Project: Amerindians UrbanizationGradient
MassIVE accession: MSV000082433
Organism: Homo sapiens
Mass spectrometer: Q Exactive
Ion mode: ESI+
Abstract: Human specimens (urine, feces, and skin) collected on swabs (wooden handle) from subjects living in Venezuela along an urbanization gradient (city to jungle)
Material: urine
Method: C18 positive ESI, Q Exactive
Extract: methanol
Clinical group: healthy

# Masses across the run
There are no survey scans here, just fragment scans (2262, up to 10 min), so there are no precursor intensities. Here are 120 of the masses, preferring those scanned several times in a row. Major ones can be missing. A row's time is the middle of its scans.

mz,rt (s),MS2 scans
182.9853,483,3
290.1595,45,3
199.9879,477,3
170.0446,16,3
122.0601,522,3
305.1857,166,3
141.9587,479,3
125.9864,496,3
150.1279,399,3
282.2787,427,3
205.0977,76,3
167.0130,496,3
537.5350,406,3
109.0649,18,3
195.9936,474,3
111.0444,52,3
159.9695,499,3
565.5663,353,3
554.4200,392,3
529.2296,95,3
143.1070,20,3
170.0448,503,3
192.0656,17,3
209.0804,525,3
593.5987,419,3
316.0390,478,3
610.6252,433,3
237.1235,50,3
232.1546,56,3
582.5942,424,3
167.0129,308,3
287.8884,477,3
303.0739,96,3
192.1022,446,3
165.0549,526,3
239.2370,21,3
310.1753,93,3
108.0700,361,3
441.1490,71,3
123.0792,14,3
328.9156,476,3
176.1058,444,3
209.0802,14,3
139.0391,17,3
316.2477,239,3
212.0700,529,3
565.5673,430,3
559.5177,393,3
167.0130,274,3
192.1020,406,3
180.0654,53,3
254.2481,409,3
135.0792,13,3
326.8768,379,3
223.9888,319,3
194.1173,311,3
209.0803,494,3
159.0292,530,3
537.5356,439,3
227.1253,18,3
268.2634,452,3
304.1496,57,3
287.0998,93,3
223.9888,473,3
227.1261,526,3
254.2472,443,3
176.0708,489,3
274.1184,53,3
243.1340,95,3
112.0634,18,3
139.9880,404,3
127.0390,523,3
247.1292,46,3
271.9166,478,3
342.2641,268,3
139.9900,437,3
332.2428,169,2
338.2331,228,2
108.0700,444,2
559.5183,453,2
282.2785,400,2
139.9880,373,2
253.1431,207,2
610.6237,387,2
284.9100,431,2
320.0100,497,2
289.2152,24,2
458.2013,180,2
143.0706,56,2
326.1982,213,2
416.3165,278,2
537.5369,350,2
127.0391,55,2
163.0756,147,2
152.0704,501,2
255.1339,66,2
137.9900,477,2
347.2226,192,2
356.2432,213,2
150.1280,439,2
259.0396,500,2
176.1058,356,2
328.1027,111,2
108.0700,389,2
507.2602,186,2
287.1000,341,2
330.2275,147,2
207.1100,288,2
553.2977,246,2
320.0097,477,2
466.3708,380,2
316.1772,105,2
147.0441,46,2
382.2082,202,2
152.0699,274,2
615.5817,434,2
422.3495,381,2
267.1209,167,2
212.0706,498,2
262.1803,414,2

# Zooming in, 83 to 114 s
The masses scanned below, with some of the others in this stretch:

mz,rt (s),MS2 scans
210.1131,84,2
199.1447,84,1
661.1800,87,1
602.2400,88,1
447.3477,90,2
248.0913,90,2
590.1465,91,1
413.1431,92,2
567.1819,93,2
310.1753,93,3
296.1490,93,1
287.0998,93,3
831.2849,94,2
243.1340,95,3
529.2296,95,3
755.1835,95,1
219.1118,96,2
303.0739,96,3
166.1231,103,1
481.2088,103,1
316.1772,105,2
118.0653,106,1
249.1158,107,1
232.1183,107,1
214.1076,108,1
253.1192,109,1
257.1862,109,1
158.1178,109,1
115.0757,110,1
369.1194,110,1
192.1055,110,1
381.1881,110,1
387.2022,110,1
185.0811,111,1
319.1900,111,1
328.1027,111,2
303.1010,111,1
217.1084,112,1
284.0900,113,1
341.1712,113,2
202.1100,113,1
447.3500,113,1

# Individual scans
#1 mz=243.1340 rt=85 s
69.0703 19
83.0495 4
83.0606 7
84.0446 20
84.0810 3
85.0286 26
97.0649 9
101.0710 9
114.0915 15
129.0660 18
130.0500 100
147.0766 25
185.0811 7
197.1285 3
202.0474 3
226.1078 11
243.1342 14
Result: The ion is C11H19N2O4+. (p = 1.00).
Peak assignments: 69.0703 C5H9+ loss of C6H10N2O4; 83.0606 C4H7N2+ loss of C7H12O4; 84.0446 C4H6NO+ loss of C7H13NO3; 85.0286 C4H5O2+ loss of C7H14N2O2; 97.0649 C6H9O+ loss of C5H10N2O3; 101.0710 C4H9N2O+ loss of C7H10O3; 114.0915 C6H12NO+ loss of C5H7NO3; 129.0660 C5H9N2O2+ loss of C6H10O2; 130.0500 C5H8NO3+ loss of C6H11NO; 147.0766 C5H11N2O3+ loss of C6H8O; 185.0811 C9H13O4+ loss of C2H6N2; 226.1078 C11H16NO4+ loss of NH3; 243.1342 C11H19N2O4+ (precursor)

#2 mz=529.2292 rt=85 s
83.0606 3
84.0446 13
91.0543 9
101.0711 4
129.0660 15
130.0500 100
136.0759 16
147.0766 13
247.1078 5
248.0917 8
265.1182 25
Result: The ion is C26H33N4O8+. (p = 1.00). Class: Carboxylic acids and derivatives.
Peak assignments: 84.0446 C4H6NO+; 91.0543 C7H7+; 129.0660 C5H9N2O2+; 130.0500 C5H8NO3+; 136.0759 C8H10NO+; 147.0766 C5H11N2O3+; 247.1078 C13H15N2O3+; 248.0917 C13H14NO4+; 265.1182 C13H17N2O4+

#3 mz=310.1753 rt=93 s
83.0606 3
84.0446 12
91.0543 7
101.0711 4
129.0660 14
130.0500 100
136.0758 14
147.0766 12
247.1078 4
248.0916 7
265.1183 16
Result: Tentative composition C15H24N3O4+. (p = 0.89). Class: Carboxylic acids and derivatives.
Peak assignments: 84.0446 C4H6NO+; 91.0543 C7H7+; 129.0660 C5H9N2O2+ loss of C10H15NO2; 130.0500 C5H8NO3+ loss of C10H16N2O; 136.0758 C8H10NO+ loss of C7H14N2O3; 147.0766 C5H11N2O3+ loss of C10H13NO; 247.1078 C13H15N2O3+; 265.1183 C13H17N2O4+ loss of C2H7N

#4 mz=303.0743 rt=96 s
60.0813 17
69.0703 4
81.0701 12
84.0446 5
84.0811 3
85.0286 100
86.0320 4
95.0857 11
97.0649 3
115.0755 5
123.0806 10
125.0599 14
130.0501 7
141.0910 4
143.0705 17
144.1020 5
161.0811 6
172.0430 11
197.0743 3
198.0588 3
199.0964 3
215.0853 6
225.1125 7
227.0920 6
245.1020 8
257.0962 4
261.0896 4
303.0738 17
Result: [M+K]+ of C13H16N2O4, probably Phenylacetylglutamine, NC(=O)CCC(NC(=O)Cc1ccccc1)C(=O)O. Another ion of the same compound would help confirm this. (p = 0.86).
Peak assignments: 60.0813 C3H10N+; 69.0703 C5H9+; 81.0701 C6H9+; 84.0446 C4H6NO+; 85.0286 C4H5O2+; 95.0857 C7H11+; 115.0755 C6H11O2+ loss of C7H5KN2O2; 123.0806 C8H11O+ loss of C5H5KN2O3; 125.0599 C7H9O2+ loss of C6H7KN2O2; 130.0501 C5H8NO3+ (piece *C(CCC(N)=O)C(=O)O); 143.0705 C7H11O3+ loss of C6H5KN2O; 144.1020 C7H14NO2+ loss of C6H2KNO2; 161.0811 C7H13O4+ loss of C6H3KN2; 303.0738 C13H16KN2O4+ (precursor)

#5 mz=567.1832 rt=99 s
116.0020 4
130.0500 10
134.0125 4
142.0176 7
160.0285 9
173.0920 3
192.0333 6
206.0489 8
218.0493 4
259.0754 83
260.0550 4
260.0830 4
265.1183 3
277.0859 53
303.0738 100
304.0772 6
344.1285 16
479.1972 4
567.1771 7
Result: Ion C26H35N2O8S2+, likely [2M+H]+ of C13H17NO4S; structure open. Another ion of the same compound would help confirm this. (p = 0.82).
Peak assignments: 130.0500 C5H8NO3+; 142.0176 C2H8NO4S+; 192.0333 C6H10NO4S+; 206.0489 C7H12NO4S+; 567.1771 C26H35N2O8S2+ (precursor)

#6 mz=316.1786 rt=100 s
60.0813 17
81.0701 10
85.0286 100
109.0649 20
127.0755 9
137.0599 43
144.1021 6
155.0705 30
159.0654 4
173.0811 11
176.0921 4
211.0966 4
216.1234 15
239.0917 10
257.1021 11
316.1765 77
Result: Ion C15H26NO6+, likely [M+H]+ of C15H25NO6; structure open. (p = 0.73).
Peak assignments: 60.0813 C3H10N+; 81.0701 C6H9+; 85.0286 C4H5O2+; 109.0649 C7H9O+; 127.0755 C7H11O2+ loss of C8H15NO4; 137.0599 C8H9O2+ loss of C7H17NO4; 144.1021 C7H14NO2+ loss of C8H12O4; 155.0705 C8H11O3+ loss of C7H15NO3; 173.0811 C8H13O4+ loss of C7H13NO2; 211.0966 C11H15O4+ loss of C4H11NO2; 216.1234 C10H18NO4+ loss of C5H8O2; 239.0917 C12H15O5+; 257.1021 C12H17O6+ loss of C3H9N; 316.1765 C15H26NO6+ (precursor)

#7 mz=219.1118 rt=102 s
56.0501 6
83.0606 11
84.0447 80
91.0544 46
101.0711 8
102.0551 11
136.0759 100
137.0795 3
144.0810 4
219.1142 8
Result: Ion C12H15N2O2+, likely [M+H]+ of C12H14N2O2; structure open. (p = 0.86).
Peak assignments: 56.0501 C3H6N+ loss of C9H9NO2; 83.0606 C4H7N2+ loss of C8H8O2; 84.0447 C4H6NO+ loss of C8H9NO; 91.0544 C7H7+ loss of C5H8N2O2; 101.0711 C4H9N2O+ loss of C8H6O; 102.0551 C4H8NO2+ loss of C8H7N; 136.0759 C8H10NO+ loss of C4H5NO; 219.1142 C12H15N2O2+ (precursor)

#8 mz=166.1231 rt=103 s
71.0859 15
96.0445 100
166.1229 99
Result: The ion is C10H16NO+. (p = 0.99).
Peak assignments: 71.0859 C5H11+ loss of C5H5NO; 96.0445 C5H6NO+ loss of C5H10; 166.1229 C10H16NO+ (precursor)

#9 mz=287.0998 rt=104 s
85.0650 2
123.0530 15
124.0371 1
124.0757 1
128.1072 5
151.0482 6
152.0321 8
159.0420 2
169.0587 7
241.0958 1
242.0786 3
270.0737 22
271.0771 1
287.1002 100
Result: Elutes with scan 4, and together they fit one molecule, C13H16N2O4, as [M+K]+ there and [M+Na]+ here. Putatively Phenylacetylglutamine (C13H16N2O4, [M+Na]+): NC(=O)CCC(NC(=O)Cc1ccccc1)C(=O)O No standard was run, so an isomer is possible.
Peak assignments: 123.0530 C4H8N2NaO+ loss of C9H8O3; 151.0482 C5H8N2NaO2+ loss of C8H8O2; 152.0321 C5H7NNaO3+ loss of C8H9NO; 169.0587 C5H10N2NaO3+ loss of C8H6O; 270.0737 C13H13NNaO4+ loss of NH3; 287.1002 C13H16N2NaO4+ (precursor)

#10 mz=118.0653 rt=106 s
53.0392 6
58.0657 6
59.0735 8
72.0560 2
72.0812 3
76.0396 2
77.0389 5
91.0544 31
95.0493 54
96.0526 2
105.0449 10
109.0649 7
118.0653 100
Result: The ion is C8H8N+.

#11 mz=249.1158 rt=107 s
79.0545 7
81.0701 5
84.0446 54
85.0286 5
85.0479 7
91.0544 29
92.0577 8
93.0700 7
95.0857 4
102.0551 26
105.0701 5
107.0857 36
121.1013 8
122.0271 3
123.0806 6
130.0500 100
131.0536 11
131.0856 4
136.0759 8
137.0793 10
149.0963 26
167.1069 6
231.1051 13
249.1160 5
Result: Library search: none. Formula: undetermined. Mass differences fit H2O to 231.1051. Small ions: 121.1013 C9H13+, 107.0857 C8H11+, 93.0700 C7H9+, 91.0544 C7H7+, 85.0286 C4H5O2+, 79.0545 C6H7+. Often a marker: 91.0544 (benzyl or tropylium); isomers are possible.

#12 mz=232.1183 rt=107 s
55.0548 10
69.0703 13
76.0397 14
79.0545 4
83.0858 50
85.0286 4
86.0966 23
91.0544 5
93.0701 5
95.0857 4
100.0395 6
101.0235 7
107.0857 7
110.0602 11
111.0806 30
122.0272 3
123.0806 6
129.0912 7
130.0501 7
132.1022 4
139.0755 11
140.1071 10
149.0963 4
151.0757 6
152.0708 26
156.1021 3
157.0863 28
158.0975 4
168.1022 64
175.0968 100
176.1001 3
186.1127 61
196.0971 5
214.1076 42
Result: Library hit: Suberyl glycine; C10H17NO5; [M+H]+; O=C(O)CCCCCCC(=O)NCC(=O)O.
Peak assignments: 55.0548 C4H7+ loss of C6H11NO5; 69.0703 C5H9+ loss of C5H9NO5; 76.0397 C2H6NO2+ loss of C8H12O3; 83.0858 C6H11+ loss of C4H7NO5; 93.0701 C7H9+ loss of C3H9NO5; 95.0857 C7H11+ loss of C3H7NO5; 111.0806 C7H11O+ loss of C3H7NO4; 123.0806 C8H11O+ loss of C2H7NO4; 129.0912 C7H13O2+ (piece *CCCCCCC(=O)O); 139.0755 C8H11O2+ loss of C2H7NO3; 140.1071 C8H14NO+ loss of C2H4O4; 151.0757 C9H11O2+; 156.1021 C8H14NO2+ loss of C2H4O3; 157.0863 C8H13O3+ (piece *C(=O)CCCCCCC(=O)O); 168.1022 C9H14NO2+ loss of CH2O2 + H2O; 175.0968 C8H15O4+ loss of C2H3NO; 186.1127 C9H16NO3+ loss of CH2O2; 196.0971 C10H14NO3+ loss of 2 H2O; 214.1076 C10H16NO4+ loss of H2O

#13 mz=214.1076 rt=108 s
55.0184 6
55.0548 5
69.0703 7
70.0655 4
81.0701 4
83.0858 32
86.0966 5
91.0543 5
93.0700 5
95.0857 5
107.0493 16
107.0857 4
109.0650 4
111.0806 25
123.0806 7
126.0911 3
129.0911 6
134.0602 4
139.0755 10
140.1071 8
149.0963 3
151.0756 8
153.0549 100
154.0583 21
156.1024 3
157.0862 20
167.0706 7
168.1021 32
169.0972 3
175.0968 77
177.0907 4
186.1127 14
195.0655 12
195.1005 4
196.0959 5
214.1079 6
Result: Appears at about the same time as scan 12, and together they fit one molecule, C10H17NO5, as [M+H]+ there and [M+H-H2O]+ here. That would make the ion C10H16NO4+.
Peak assignments: 55.0184 C3H3O+ loss of C7H13NO3; 55.0548 C4H7+ loss of C6H9NO4; 69.0703 C5H9+ loss of C5H7NO4; 81.0701 C6H9+ loss of C4H7NO4; 83.0858 C6H11+ loss of C4H5NO4; 86.0966 C5H12N+ loss of C5H4O4; 91.0543 C7H7+ loss of C3H9NO4; 93.0700 C7H9+ loss of C3H7NO4; 95.0857 C7H11+ loss of C3H5NO4; 107.0493 C7H7O+ loss of C3H9NO3; 107.0857 C8H11+ loss of C2H5NO4; 111.0806 C7H11O+ loss of C3H5NO3; 123.0806 C8H11O+ loss of C2H5NO3; 129.0911 C7H13O2+ loss of C3H3NO2; 139.0755 C8H11O2+ loss of C2H5NO2; 140.1071 C8H14NO+ loss of C2H2O3; 151.0756 C9H11O2+ loss of CH5NO2; 153.0549 C8H9O3+ loss of C2H7NO; 157.0862 C8H13O3+ loss of C2H3NO; 167.0706 C9H11O3+ loss of CH5NO; 168.1021 C9H14NO2+ loss of CH2O2; 175.0968 C8H15O4+ loss of C2HN; 186.1127 C9H16NO3+ loss of CO; 214.1079 C10H16NO4+ (precursor)

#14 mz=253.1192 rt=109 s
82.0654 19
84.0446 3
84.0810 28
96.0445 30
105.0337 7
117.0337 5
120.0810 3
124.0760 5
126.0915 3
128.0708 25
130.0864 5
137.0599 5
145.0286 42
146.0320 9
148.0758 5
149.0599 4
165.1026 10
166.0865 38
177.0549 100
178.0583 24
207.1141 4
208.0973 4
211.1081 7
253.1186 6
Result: The ion is C12H17N2O4+. (p = 0.99).
Peak assignments: 82.0654 C5H8N+ loss of C7H9NO4; 84.0810 C5H10N+ loss of C7H7NO4; 96.0445 C5H6NO+ loss of C7H11NO3; 105.0337 C7H5O+ loss of C5H12N2O3; 117.0337 C8H5O+ loss of C4H12N2O3; 124.0760 C7H10NO+ loss of C5H7NO3; 128.0708 C6H10NO2+ loss of C6H7NO2; 130.0864 C6H12NO2+ loss of C6H5NO2; 137.0599 C8H9O2+ loss of C4H8N2O2; 145.0286 C9H5O2+; 148.0758 C9H10NO+ loss of C3H7NO3; 165.1026 C9H13N2O+ loss of C3H4O3; 166.0865 C9H12NO2+ loss of C3H5NO2; 177.0549 C10H9O3+ loss of C2H8N2O; 207.1141 C11H15N2O2+ loss of CH2O2; 211.1081 C10H15N2O3+ loss of C2H2O; 253.1186 C12H17N2O4+ (precursor)

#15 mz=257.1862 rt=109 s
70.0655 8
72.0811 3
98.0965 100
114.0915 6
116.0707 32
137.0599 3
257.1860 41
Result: Ion C13H25N2O3+, likely [M+H]+ of C13H24N2O3; structure open. (p = 0.93).
Peak assignments: 70.0655 C4H8N+ loss of C9H17NO3; 98.0965 C6H12N+ loss of C7H13NO3; 114.0915 C6H12NO+ loss of C7H13NO2; 116.0707 C5H10NO2+ loss of C8H15NO; 257.1860 C13H25N2O3+ (precursor)

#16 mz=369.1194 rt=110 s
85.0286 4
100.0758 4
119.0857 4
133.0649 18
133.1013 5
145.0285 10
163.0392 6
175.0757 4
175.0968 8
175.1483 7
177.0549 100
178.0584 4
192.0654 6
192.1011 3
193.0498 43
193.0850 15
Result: Tentative composition C17H21O9+. This scan alone may not settle the call. (p = 0.88).
Ranked candidates: 5-(3'-hydroxyphenyl)-gamma-valerolactone-3'-O-glucuronide, O=C1CCC(Cc2cccc(OC3OC(C(=O)O)C(O)C(O)C3O)c2)O1 as [M+H]+ (15%); 5-(4'-hydroxyphenyl)-gamma-valerolactone 4'-glucuronide, O=C1CCC(Cc2ccc(OC3OC(C(=O)O)C(O)C(O)C3O)cc2)O1 as [M+H]+ (7%); O=C(CCC(O)Cc1cccc(O)c1)OC1OC(C(=O)O)C(O)C(O)C1O as [M+H-H2O]+ (3%); not listed (75%)
Peak assignments: 85.0286 C4H5O2+; 119.0857 C9H11+; 133.0649 C9H9O+; 133.1013 C10H13+; 145.0285 C9H5O2+; 163.0392 C9H7O3+; 175.0757 C11H11O2+ loss of C6H10O7; 175.0968 C8H15O4+ loss of C9H6O5; 175.1483 C13H19+ loss of C4H2O9; 177.0549 C10H9O3+ loss of C7H12O6; 193.0498 C10H9O4+ loss of C7H12O5

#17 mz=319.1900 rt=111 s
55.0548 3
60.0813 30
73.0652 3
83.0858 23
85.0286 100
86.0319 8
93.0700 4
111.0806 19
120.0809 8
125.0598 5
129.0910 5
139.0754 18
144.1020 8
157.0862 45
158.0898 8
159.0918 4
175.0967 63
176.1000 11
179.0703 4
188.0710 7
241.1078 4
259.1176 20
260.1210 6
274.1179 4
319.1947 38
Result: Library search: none. Formula: undetermined. Small ions: 157.0862 C8H13O3+, 144.1020 C7H14NO2+, 120.0809 C8H10N+, 111.0806 C7H11O+, 85.0286 C4H5O2+, 83.0858 C6H11+, 60.0813 C3H10N+. Often a marker: 85.0286 (the acylcarnitine marker); isomers are possible.

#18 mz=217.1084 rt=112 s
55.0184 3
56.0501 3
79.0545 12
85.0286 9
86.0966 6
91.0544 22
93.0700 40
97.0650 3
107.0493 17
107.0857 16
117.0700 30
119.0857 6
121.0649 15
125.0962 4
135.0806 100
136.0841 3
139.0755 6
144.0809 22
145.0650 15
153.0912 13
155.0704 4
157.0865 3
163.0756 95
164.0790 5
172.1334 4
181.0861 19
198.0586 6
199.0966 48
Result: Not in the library, but it fragments like Hydroxysebacic acid (O=C(O)CCCCCCC(O)CC(=O)O) offset by -2.0157 = -H2. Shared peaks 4, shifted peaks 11. So [M+H]+ of C10H16O5. The scaffold is a hypothesis.
Peak assignments: 55.0184 C3H3O+ loss of C7H14O4; 79.0545 C6H7+ loss of C4H10O5; 91.0544 C7H7+; 93.0700 C7H9+ loss of C3H8O5; 107.0857 C8H11+ loss of C2H6O5; 117.0700 C9H9+; 119.0857 C9H11+; 121.0649 C8H9O+; 135.0806 C9H11O+; 145.0650 C10H9O+; 153.0912 C9H13O2+ loss of CH2O2 + H2O; 163.0756 C10H11O2+ loss of 3 H2O; 181.0861 C10H13O3+ loss of 2 H2O; 199.0966 C10H15O4+ loss of H2O

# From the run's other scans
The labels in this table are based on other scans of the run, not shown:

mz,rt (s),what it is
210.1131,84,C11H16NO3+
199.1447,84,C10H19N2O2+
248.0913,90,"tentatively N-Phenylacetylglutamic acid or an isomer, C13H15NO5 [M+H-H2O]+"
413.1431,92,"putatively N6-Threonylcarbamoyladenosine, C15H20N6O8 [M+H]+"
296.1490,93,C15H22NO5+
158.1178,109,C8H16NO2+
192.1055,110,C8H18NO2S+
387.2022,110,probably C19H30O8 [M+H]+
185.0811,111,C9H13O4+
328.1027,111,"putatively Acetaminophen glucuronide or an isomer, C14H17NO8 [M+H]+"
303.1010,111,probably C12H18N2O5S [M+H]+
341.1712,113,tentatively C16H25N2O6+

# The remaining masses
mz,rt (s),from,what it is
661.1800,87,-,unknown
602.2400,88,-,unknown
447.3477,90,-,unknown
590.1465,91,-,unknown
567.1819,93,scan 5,probably C13H17NO4S [2M+H]+
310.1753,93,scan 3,tentatively C15H24N3O4+
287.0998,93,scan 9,"putatively Phenylacetylglutamine, C13H16N2O4 [M+Na]+"
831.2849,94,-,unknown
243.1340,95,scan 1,C11H19N2O4+
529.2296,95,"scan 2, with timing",probably [2M+H]+ of the molecule that gives 287.0998 (putatively Phenylacetylglutamine)
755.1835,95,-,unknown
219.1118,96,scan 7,probably C12H14N2O2 [M+H]+
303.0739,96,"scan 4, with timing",probably [M+K]+ of the molecule that gives 287.0998 (putatively Phenylacetylglutamine)
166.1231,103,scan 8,C10H16NO+
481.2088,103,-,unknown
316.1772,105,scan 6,probably C15H25NO6 [M+H]+
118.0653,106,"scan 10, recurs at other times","probably C8H8N+ (perhaps background, or a peak's tail)"
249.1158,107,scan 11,unknown
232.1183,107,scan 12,"putatively Suberyl glycine, C10H17NO5 [M+H]+"
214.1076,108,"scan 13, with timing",probably [M+H-H2O]+ of the molecule that gives 232.1183 (putatively Suberyl glycine)
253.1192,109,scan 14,C12H17N2O4+
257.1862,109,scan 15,probably C13H24N2O3 [M+H]+
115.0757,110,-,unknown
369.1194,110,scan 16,tentatively C17H21O9+
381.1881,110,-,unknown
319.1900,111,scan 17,unknown
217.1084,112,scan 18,probably C10H16O5 [M+H]+
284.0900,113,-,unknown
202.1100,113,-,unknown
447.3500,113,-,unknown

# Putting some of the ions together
- At 93 s, 3 masses probably come from one molecule, putatively Phenylacetylglutamine (C13H16N2O4): 287.0998 [M+Na]+, 303.0739 [M+K]+ and 529.2296 [2M+H]+.
- At 107 s, 2 masses probably come from one molecule, putatively Suberyl glycine (C10H17NO5): 232.1183 [M+H]+ and 214.1076 [M+H-H2O]+.